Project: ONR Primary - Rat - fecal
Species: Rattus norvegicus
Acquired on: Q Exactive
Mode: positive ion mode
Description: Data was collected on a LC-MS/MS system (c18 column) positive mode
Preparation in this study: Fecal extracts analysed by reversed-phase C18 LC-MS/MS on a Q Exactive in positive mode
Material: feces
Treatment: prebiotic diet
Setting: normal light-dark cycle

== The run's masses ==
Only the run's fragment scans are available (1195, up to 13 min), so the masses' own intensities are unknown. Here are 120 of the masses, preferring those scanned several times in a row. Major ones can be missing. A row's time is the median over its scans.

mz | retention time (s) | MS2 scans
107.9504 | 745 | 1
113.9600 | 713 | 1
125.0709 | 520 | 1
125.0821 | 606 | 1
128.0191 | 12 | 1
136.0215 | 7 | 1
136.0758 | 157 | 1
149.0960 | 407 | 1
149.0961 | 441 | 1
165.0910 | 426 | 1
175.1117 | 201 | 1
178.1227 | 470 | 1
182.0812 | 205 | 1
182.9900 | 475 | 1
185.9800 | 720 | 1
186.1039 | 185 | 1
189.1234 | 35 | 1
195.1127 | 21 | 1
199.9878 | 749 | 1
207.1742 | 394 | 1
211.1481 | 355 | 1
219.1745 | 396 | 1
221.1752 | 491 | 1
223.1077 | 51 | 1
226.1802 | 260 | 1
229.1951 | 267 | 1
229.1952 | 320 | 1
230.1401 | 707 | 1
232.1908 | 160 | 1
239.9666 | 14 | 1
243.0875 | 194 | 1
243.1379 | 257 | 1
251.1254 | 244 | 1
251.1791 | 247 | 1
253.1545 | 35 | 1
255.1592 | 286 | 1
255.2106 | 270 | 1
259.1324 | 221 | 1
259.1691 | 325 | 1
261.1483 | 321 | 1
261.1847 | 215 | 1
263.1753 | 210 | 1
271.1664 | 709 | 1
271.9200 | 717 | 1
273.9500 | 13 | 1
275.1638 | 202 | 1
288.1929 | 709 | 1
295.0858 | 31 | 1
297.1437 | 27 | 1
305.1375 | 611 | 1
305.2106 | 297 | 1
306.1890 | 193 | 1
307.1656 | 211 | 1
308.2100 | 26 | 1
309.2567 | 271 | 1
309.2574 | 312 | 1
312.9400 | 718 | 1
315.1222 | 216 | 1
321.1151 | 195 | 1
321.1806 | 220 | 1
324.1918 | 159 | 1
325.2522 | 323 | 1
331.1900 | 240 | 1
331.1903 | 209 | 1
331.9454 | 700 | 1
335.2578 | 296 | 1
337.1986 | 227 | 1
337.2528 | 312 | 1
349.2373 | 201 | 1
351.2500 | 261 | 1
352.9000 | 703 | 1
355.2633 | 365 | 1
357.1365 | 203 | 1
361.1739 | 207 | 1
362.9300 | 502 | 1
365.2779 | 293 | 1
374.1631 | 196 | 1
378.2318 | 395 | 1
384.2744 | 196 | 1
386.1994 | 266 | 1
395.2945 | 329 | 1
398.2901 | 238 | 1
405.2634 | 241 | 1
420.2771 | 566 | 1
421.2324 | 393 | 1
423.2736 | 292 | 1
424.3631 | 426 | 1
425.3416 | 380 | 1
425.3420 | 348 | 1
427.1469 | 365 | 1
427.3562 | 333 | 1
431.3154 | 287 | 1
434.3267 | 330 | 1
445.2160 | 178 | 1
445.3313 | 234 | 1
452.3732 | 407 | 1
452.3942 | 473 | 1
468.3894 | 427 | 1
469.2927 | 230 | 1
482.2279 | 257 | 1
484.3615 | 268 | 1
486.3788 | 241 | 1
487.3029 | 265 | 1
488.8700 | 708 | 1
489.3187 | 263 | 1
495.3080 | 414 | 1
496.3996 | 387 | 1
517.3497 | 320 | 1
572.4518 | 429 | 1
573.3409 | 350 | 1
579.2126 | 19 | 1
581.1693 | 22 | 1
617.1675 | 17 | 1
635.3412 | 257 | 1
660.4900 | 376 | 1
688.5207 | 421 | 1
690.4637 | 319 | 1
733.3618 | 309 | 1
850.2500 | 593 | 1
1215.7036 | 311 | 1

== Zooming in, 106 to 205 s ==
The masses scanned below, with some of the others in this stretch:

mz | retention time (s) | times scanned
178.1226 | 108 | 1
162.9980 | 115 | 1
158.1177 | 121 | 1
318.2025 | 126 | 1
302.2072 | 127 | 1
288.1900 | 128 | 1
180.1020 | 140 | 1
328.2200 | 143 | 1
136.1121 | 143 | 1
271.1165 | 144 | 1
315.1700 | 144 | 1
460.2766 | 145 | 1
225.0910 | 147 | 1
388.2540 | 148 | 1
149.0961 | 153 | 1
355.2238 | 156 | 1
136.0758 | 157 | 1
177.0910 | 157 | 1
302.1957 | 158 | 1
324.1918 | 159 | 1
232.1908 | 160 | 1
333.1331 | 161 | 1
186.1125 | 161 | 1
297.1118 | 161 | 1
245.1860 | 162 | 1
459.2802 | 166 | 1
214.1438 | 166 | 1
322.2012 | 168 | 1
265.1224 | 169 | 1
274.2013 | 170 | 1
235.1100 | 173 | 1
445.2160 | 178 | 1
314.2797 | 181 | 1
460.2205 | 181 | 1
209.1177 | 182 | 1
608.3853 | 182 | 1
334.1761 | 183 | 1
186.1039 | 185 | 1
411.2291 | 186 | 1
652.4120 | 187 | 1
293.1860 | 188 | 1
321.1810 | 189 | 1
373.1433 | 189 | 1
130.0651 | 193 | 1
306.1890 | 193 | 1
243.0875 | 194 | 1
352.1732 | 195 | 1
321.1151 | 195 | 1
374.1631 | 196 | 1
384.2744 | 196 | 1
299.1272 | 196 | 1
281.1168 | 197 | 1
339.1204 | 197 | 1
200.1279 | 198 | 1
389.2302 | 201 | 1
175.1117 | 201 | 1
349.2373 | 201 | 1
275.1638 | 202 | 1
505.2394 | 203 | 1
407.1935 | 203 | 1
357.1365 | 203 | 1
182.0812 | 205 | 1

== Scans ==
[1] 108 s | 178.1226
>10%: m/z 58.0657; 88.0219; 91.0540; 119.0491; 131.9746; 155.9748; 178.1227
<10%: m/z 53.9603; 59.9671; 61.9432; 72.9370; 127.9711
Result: Composition C11H16NO+; not identified further. Estimated probability 1.00.
Peaks: 58.0657: C3H8N+; 91.0540: C7H7+; 119.0491: C8H7O+; 178.1227: C11H16NO+ precursor
Structure candidates for C11H16NO [M]+, most likely first: trimethyl(phenacyl)azanium, C[N+](C)(C)CC(=O)c1ccccc1: 0.23; (3-formylphenyl)methyl-trimethylazanium, C[N+](C)(C)Cc1cccc(C=O)c1: 0.18; (2-formylphenyl)methyl-trimethylazanium, C[N+](C)(C)Cc1ccccc1C=O: 0.17; (4-formylphenyl)methyl-trimethylazanium, C[N+](C)(C)Cc1ccc(C=O)cc1: 0.04; not listed: 0.38

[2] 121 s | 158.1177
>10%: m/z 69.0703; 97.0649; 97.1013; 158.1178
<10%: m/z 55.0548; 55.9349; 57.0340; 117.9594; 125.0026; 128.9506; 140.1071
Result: Composition C8H16NO2+; not identified further. Estimated probability 1.00.
Peaks: 55.0548: C4H7+; 57.0340: C3H5O+; 69.0703: C5H9+; 97.0649: C6H9O+; 97.1013: C7H13+; 140.1071: C8H14NO+; 158.1178: C8H16NO2+ precursor

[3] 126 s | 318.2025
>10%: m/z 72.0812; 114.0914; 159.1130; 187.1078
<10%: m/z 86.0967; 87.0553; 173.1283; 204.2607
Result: Likely formula C14H27N3O5 ([M+H]+, ion C14H28N3O5+). Estimated probability 0.99. Likely class: Carboxylic acids and derivatives.
Peaks: 72.0812: C4H10N+; 86.0967: C5H12N+; 87.0553: C3H7N2O+; 114.0914: C6H12NO+; 159.1130: C7H15N2O2+; 173.1283: C8H17N2O2+; 187.1078: C8H15N2O3+
Structure candidates for C14H27N3O5 [M+H]+, most likely first: Ser-Val-Leu, CC(C)CC(NC(=O)C(NC(=O)C(N)CO)C(C)C)C(=O)O: 0.15; Ser-Val-Ile, CCC(C)C(NC(=O)C(NC(=O)C(N)CO)C(C)C)C(=O)O: 0.12; not listed: 0.73

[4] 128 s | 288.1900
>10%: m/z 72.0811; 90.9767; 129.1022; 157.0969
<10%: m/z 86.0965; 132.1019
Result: Likely formula C13H25N3O4 ([M+H]+, ion C13H26N3O4+). Estimated probability 0.97. Likely class: Carboxylic acids and derivatives.
Peaks: 72.0811: C4H10N+; 86.0965: C5H12N+; 129.1022: C6H13N2O+; 132.1019: C6H14NO2+; 157.0969: C7H13N2O2+
Structure candidates for C13H25N3O4 [M+H]+, most likely first: Gly-Val-Leu, CC(C)CC(NC(=O)C(NC(=O)CN)C(C)C)C(=O)O: 0.32; Gly-Val-Ile, CCC(C)C(NC(=O)C(NC(=O)CN)C(C)C)C(=O)O: 0.07; not listed: 0.61

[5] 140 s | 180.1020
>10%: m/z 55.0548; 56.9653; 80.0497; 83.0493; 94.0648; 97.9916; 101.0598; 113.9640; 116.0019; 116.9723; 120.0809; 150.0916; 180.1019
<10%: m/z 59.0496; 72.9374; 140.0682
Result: Composition C10H14NO2+; not identified further. Estimated probability 1.00.
Peaks: 55.0548: C4H7+; 59.0496: C3H7O+; 80.0497: C5H6N+; 83.0493: C5H7O+; 94.0648: C6H8N+; 101.0598: C5H9O2+; 120.0809: C8H10N+; 150.0916: C9H12NO+; 180.1019: C10H14NO2+ precursor
Structure candidates for C10H14NO2 [M]+, most likely first: carboxybutylpyridinium, O=C(O)CCCC[n+]1ccccc1: 0.29; not listed: 0.71

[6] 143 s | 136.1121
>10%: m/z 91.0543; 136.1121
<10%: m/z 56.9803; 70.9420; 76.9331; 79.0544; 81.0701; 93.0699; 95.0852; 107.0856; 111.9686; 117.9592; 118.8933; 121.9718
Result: Composition C9H14N+; not identified further. Estimated probability 0.99.
Peaks: 79.0544: C6H7+; 81.0701: C6H9+; 91.0543: C7H7+; 93.0699: C7H9+; 95.0852: C7H11+; 107.0856: C8H11+; 136.1121: C9H14N+ precursor

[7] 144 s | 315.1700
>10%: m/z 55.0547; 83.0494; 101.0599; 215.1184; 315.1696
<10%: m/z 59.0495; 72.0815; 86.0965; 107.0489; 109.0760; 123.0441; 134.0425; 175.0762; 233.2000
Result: Tentative composition C18H23N2O3+. Estimated probability 0.70.
Peaks: 55.0547: C4H7+; 59.0495: C3H7O+; 72.0815: C4H10N+; 83.0494: C5H7O+; 86.0965: C5H12N+; 101.0599: C5H9O2+; 107.0489: C7H7O+; 109.0760: C6H9N2+; 123.0441: C7H7O2+; 175.0762: C11H11O2+; 215.1184: C13H15N2O+; 315.1696: C18H23N2O3+ precursor

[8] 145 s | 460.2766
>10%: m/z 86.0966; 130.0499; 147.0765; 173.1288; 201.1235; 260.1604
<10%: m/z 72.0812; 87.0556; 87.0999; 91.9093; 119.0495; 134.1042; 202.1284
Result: Likely formula C20H37N5O7 ([M+H]+, ion C20H38N5O7+). Estimated probability 0.99.
Peaks: 72.0812: C4H10N+; 86.0966: C5H12N+; 87.0556: C3H7N2O+; 119.0495: C8H7O+; 130.0499: C5H8NO3+; 147.0765: C5H11N2O3+; 173.1288: C8H17N2O2+; 201.1235: C9H17N2O3+; 260.1604: C11H22N3O4+

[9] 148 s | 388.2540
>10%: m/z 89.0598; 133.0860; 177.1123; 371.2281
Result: Octaethylene glycol, OCCOCCOCCOCCOCCOCCOCCOCCO; C16H34O9, [M+NH4]+. No standard was run. Estimated probability 0.90. Likely class: Organooxygen compounds.
Peaks: 89.0598: C4H9O2+ from *CCOCCO; 133.0860: C6H13O3+ from *CCOCCOCCO; 177.1123: C8H17O4+ from *CCOCCOCCOCCO; 371.2281: C16H35O9+
Structure candidates for C16H34O9 [M+NH4]+, most likely first: Octaethylene glycol, OCCOCCOCCOCCOCCOCCOCCOCCO: 0.90; not listed: 0.10

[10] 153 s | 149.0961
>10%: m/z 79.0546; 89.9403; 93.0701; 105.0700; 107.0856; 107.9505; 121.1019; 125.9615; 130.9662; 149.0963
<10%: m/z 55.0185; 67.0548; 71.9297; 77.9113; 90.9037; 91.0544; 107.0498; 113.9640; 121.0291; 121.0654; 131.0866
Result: Composition C10H13O+; not identified further. Estimated probability 1.00.
Peaks: 55.0185: C3H3O+; 67.0548: C5H7+; 79.0546: C6H7+; 91.0544: C7H7+; 93.0701: C7H9+; 105.0700: C8H9+; 107.0498: C7H7O+; 107.0856: C8H11+; 121.0654: C8H9O+; 121.1019: C9H13+; 131.0866: C10H11+; 149.0963: C10H13O+ precursor
Structure candidates for C10H14O2 [M+H-H2O]+, most likely first: 4-cyclohexa-1,5-dien-1-ylbutanoic acid, O=C(O)CCCC1=CCCC=C1: 0.04; not listed: 0.96

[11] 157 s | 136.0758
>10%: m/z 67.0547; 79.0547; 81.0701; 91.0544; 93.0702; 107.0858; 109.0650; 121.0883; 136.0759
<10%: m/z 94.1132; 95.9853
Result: Composition C8H10NO+; not identified further. Estimated probability 1.00.
Peaks: 67.0547: C5H7+; 79.0547: C6H7+; 81.0701: C6H9+; 91.0544: C7H7+; 93.0702: C7H9+; 109.0650: C7H9O+; 136.0759: C8H10NO+ precursor

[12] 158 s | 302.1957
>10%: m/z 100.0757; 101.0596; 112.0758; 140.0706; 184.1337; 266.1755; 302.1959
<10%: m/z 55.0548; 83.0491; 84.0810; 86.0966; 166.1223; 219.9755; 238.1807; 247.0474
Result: Likely formula C15H27NO5 ([M+H]+, ion C15H28NO5+). Estimated probability 0.93. Likely class: Fatty Acyls.
Peaks: 55.0548: C4H7+; 83.0491: C5H7O+; 84.0810: C5H10N+; 86.0966: C5H12N+; 100.0757: C5H10NO+; 101.0596: C5H9O2+; 112.0758: C6H10NO+; 140.0706: C7H10NO2+; 166.1223: C10H16NO+; 184.1337: C10H18NO2+; 238.1807: C14H24NO2+; 266.1755: C15H24NO3+; 302.1959: C15H28NO5+ precursor

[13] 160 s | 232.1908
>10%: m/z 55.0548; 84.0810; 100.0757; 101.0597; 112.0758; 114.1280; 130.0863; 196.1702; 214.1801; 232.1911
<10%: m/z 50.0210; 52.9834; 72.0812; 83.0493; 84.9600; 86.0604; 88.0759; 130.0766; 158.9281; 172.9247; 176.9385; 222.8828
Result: Likely formula C12H25NO3 ([M+H]+, ion C12H26NO3+). Estimated probability 0.98.
Peaks: 55.0548: C4H7+; 72.0812: C4H10N+; 83.0493: C5H7O+; 84.0810: C5H10N+; 86.0604: C4H8NO+; 88.0759: C4H10NO+; 100.0757: C5H10NO+; 101.0597: C5H9O2+; 112.0758: C6H10NO+; 114.1280: C7H16N+; 130.0863: C6H12NO2+; 196.1702: C12H22NO+; 214.1801: C12H24NO2+; 232.1911: C12H26NO3+ precursor

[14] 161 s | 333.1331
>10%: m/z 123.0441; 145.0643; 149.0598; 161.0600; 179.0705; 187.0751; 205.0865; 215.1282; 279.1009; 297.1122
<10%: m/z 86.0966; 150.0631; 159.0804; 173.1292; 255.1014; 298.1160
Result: Composition C18H21O6+; not identified further. Estimated probability 0.93.
Peaks: 123.0441: C7H7O2+; 145.0643: C10H9O+; 149.0598: C9H9O2+; 159.0804: C11H11O+; 161.0600: C10H9O2+; 179.0705: C10H11O3+; 187.0751: C12H11O2+; 205.0865: C12H13O3+; 255.1014: C16H15O3+; 279.1009: C18H15O3+; 297.1122: C18H17O4+

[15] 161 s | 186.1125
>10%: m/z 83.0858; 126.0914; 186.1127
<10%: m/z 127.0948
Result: Composition C9H16NO3+; not identified further. Estimated probability 0.99.
Peaks: 83.0858: C6H11+; 126.0914: C7H12NO+; 186.1127: C9H16NO3+ precursor

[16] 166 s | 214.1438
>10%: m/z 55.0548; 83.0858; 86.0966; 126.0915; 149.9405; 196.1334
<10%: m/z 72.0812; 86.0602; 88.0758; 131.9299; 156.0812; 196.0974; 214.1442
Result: Composition C11H20NO3+; not identified further. Estimated probability 1.00.
Peaks: 55.0548: C4H7+; 72.0812: C4H10N+; 83.0858: C6H11+; 86.0602: C4H8NO+; 86.0966: C5H12N+; 88.0758: C4H10NO+; 126.0915: C7H12NO+; 196.1334: C11H18NO2+; 214.1442: C11H20NO3+ precursor

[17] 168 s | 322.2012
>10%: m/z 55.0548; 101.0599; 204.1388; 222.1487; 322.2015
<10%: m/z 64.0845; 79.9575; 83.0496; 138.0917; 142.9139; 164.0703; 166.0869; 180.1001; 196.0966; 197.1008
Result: Composition C18H28NO4+; not identified further. Estimated probability 0.97.
Peaks: 55.0548: C4H7+; 83.0496: C5H7O+; 101.0599: C5H9O2+; 138.0917: C8H12NO+; 164.0703: C9H10NO2+; 166.0869: C9H12NO2+; 196.0966: C10H14NO3+; 204.1388: C13H18NO+; 222.1487: C13H20NO2+; 322.2015: C18H28NO4+ precursor

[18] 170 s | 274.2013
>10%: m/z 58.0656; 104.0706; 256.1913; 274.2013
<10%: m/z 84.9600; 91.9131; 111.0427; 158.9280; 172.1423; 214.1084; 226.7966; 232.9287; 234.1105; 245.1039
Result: Likely formula C14H27NO4 ([M+H]+, ion C14H28NO4+). Estimated probability 0.92. Likely class: Fatty Acyls. A better scan would help confirm this.
Peaks: 58.0656: C3H8N+; 104.0706: C4H10NO2+; 256.1913: C14H26NO3+; 274.2013: C14H28NO4+ precursor
Structure candidates for C14H27NO4 [M+H]+, most likely first: O=C(O)CCCCCCCCNCCCCC(=O)O (in silico): 0.11; not listed: 0.89

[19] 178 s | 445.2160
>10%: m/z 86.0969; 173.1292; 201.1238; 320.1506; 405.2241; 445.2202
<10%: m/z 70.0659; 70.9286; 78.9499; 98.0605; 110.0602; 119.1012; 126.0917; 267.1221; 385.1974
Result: Low-mass fragments fit 126.0917 C7H12NO+, 110.0602 C6H8NO+, 98.0605 C5H8NO+, 86.0969 C5H12N+, 70.0659 C4H8N+.

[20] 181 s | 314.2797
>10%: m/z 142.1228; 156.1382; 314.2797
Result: Likely formula C17H35N3O2 ([M+H]+, ion C17H36N3O2+). A better scan would help confirm this. Estimated probability 0.87.
Peaks: 142.1228: C8H16NO+; 156.1382: C9H18NO+; 314.2797: C17H36N3O2+ precursor

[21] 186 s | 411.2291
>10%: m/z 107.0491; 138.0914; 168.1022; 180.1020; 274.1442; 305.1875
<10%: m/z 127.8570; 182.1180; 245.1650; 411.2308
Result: Likely formula C24H30N2O4 ([M+H]+, ion C24H31N2O4+). Estimated probability 0.88.
Peaks: 107.0491: C7H7O+; 138.0914: C8H12NO+; 168.1022: C9H14NO2+; 180.1020: C10H14NO2+; 182.1180: C10H16NO2+; 245.1650: C15H21N2O+; 274.1442: C16H20NO3+; 305.1875: C17H25N2O3+; 411.2308: C24H31N2O4+ precursor

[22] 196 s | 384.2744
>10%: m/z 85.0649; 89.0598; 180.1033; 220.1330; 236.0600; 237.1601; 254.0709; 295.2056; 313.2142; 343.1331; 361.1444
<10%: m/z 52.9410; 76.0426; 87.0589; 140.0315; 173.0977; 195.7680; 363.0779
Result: Tentative composition C21H38NO5+. Some main peaks are unassigned, so the spectrum may be mixed.

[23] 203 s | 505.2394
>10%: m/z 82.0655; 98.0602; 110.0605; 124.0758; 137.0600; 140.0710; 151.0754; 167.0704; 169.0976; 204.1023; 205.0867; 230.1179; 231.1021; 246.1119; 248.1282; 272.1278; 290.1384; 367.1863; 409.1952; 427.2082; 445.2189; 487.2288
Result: Losses from the precursor: H2O to 487.2288, C2H4O2 to 445.2189. Formula candidates: C22H37N2O11+ 0.76; C23H41N2O6S2+ 0.10. If right, neutral C22H36N2O11, [M+H]+. Assuming C22H37N2O11+: assigned ions: 487.2288 C22H35N2O10+, 445.2189 C20H33N2O9+, 427.2082 C20H31N2O8+, 367.1863 C18H27N2O6+, 272.1278 C16H18NO3+, 248.1282 C14H18NO3+, 246.1119 C14H16NO3+, 231.1021 C14H15O3+, 230.1179 C14H16NO2+, 205.0867 C12H13O3+, 204.1023 C12H14NO2+, 169.0976 C8H13N2O2+, 167.0704 C9H11O3+, 151.0754 C9H11O2+, 140.0710 C7H10NO2+, 137.0600 C8H9O2+, 124.0758 C7H10NO+, 110.0605 C6H8NO+, 98.0602 C5H8NO+, 82.0655 C5H8N+.

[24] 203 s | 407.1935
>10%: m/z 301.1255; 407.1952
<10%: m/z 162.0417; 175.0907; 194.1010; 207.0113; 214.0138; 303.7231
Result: Composition C22H28N2NaO4+; not identified further. Another ion of the same compound would help confirm this.

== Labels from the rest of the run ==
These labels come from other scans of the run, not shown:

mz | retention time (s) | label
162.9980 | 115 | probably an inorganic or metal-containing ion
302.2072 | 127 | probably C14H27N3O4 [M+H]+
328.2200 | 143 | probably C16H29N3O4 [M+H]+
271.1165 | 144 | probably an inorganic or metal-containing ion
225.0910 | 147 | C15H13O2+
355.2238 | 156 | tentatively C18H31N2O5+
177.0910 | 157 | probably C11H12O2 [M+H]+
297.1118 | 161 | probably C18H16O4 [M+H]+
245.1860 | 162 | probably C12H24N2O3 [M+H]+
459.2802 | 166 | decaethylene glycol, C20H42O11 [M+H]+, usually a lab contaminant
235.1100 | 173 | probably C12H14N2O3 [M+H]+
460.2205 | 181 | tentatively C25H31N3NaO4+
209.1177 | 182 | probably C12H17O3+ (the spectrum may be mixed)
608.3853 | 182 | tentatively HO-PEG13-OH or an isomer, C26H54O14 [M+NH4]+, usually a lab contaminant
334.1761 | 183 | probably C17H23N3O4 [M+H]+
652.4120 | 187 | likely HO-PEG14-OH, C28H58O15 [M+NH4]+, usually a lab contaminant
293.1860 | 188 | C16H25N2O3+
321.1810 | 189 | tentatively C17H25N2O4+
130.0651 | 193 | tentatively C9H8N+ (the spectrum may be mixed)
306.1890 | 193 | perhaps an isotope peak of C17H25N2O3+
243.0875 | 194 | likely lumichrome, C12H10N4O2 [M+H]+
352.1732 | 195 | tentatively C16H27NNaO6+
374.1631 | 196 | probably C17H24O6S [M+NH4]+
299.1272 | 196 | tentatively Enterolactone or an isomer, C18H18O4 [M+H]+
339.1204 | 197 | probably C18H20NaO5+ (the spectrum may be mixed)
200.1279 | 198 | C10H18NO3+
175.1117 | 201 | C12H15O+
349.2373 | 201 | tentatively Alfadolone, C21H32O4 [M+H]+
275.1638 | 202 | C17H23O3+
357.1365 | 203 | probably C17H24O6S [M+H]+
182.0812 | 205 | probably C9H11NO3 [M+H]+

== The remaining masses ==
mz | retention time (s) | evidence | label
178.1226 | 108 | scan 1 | C11H16NO+
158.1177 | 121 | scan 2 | C8H16NO2+
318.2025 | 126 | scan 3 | probably C14H27N3O5 [M+H]+
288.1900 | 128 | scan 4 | probably C13H25N3O4 [M+H]+
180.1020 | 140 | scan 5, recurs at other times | C10H14NO2+ (perhaps background, or a peak's tail)
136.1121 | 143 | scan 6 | C9H14N+
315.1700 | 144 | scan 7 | tentatively C18H23N2O3+
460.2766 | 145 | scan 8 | probably C20H37N5O7 [M+H]+
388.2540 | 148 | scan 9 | Octaethylene glycol, C16H34O9 [M+NH4]+, usually a lab contaminant
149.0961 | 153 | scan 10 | C10H13O+
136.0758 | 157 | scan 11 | C8H10NO+
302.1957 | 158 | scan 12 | probably C15H27NO5 [M+H]+
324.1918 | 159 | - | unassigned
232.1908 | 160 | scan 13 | probably C12H25NO3 [M+H]+
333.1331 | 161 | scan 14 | C18H21O6+
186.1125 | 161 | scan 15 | C9H16NO3+
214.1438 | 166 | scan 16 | C11H20NO3+
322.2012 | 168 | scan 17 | C18H28NO4+
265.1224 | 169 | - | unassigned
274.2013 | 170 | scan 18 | probably C14H27NO4 [M+H]+
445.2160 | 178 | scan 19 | unassigned
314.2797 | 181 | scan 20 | probably C17H35N3O2 [M+H]+
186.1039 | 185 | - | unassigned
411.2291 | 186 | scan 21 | probably C24H30N2O4 [M+H]+
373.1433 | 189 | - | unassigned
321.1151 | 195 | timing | probably [M+H-2H2O]+ of the molecule that gives 374.1631 (C17H24O6S)
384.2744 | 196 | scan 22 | tentatively C21H38NO5+ (the spectrum may be mixed)
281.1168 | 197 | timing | probably [M+H-H2O]+ of the molecule that gives 299.1272 (tentatively Enterolactone or an isomer)
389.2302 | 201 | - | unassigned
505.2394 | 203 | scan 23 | unassigned
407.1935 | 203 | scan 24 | probably C22H28N2NaO4+

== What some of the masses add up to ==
- At 196 s, 2 masses probably come from one molecule, C17H24O6S: 374.1631 [M+NH4]+ and 321.1151 [M+H-2H2O]+.
- At 196 s, 2 masses probably come from one molecule, tentatively Enterolactone or an isomer (C18H18O4): 299.1272 [M+H]+ and 281.1168 [M+H-H2O]+.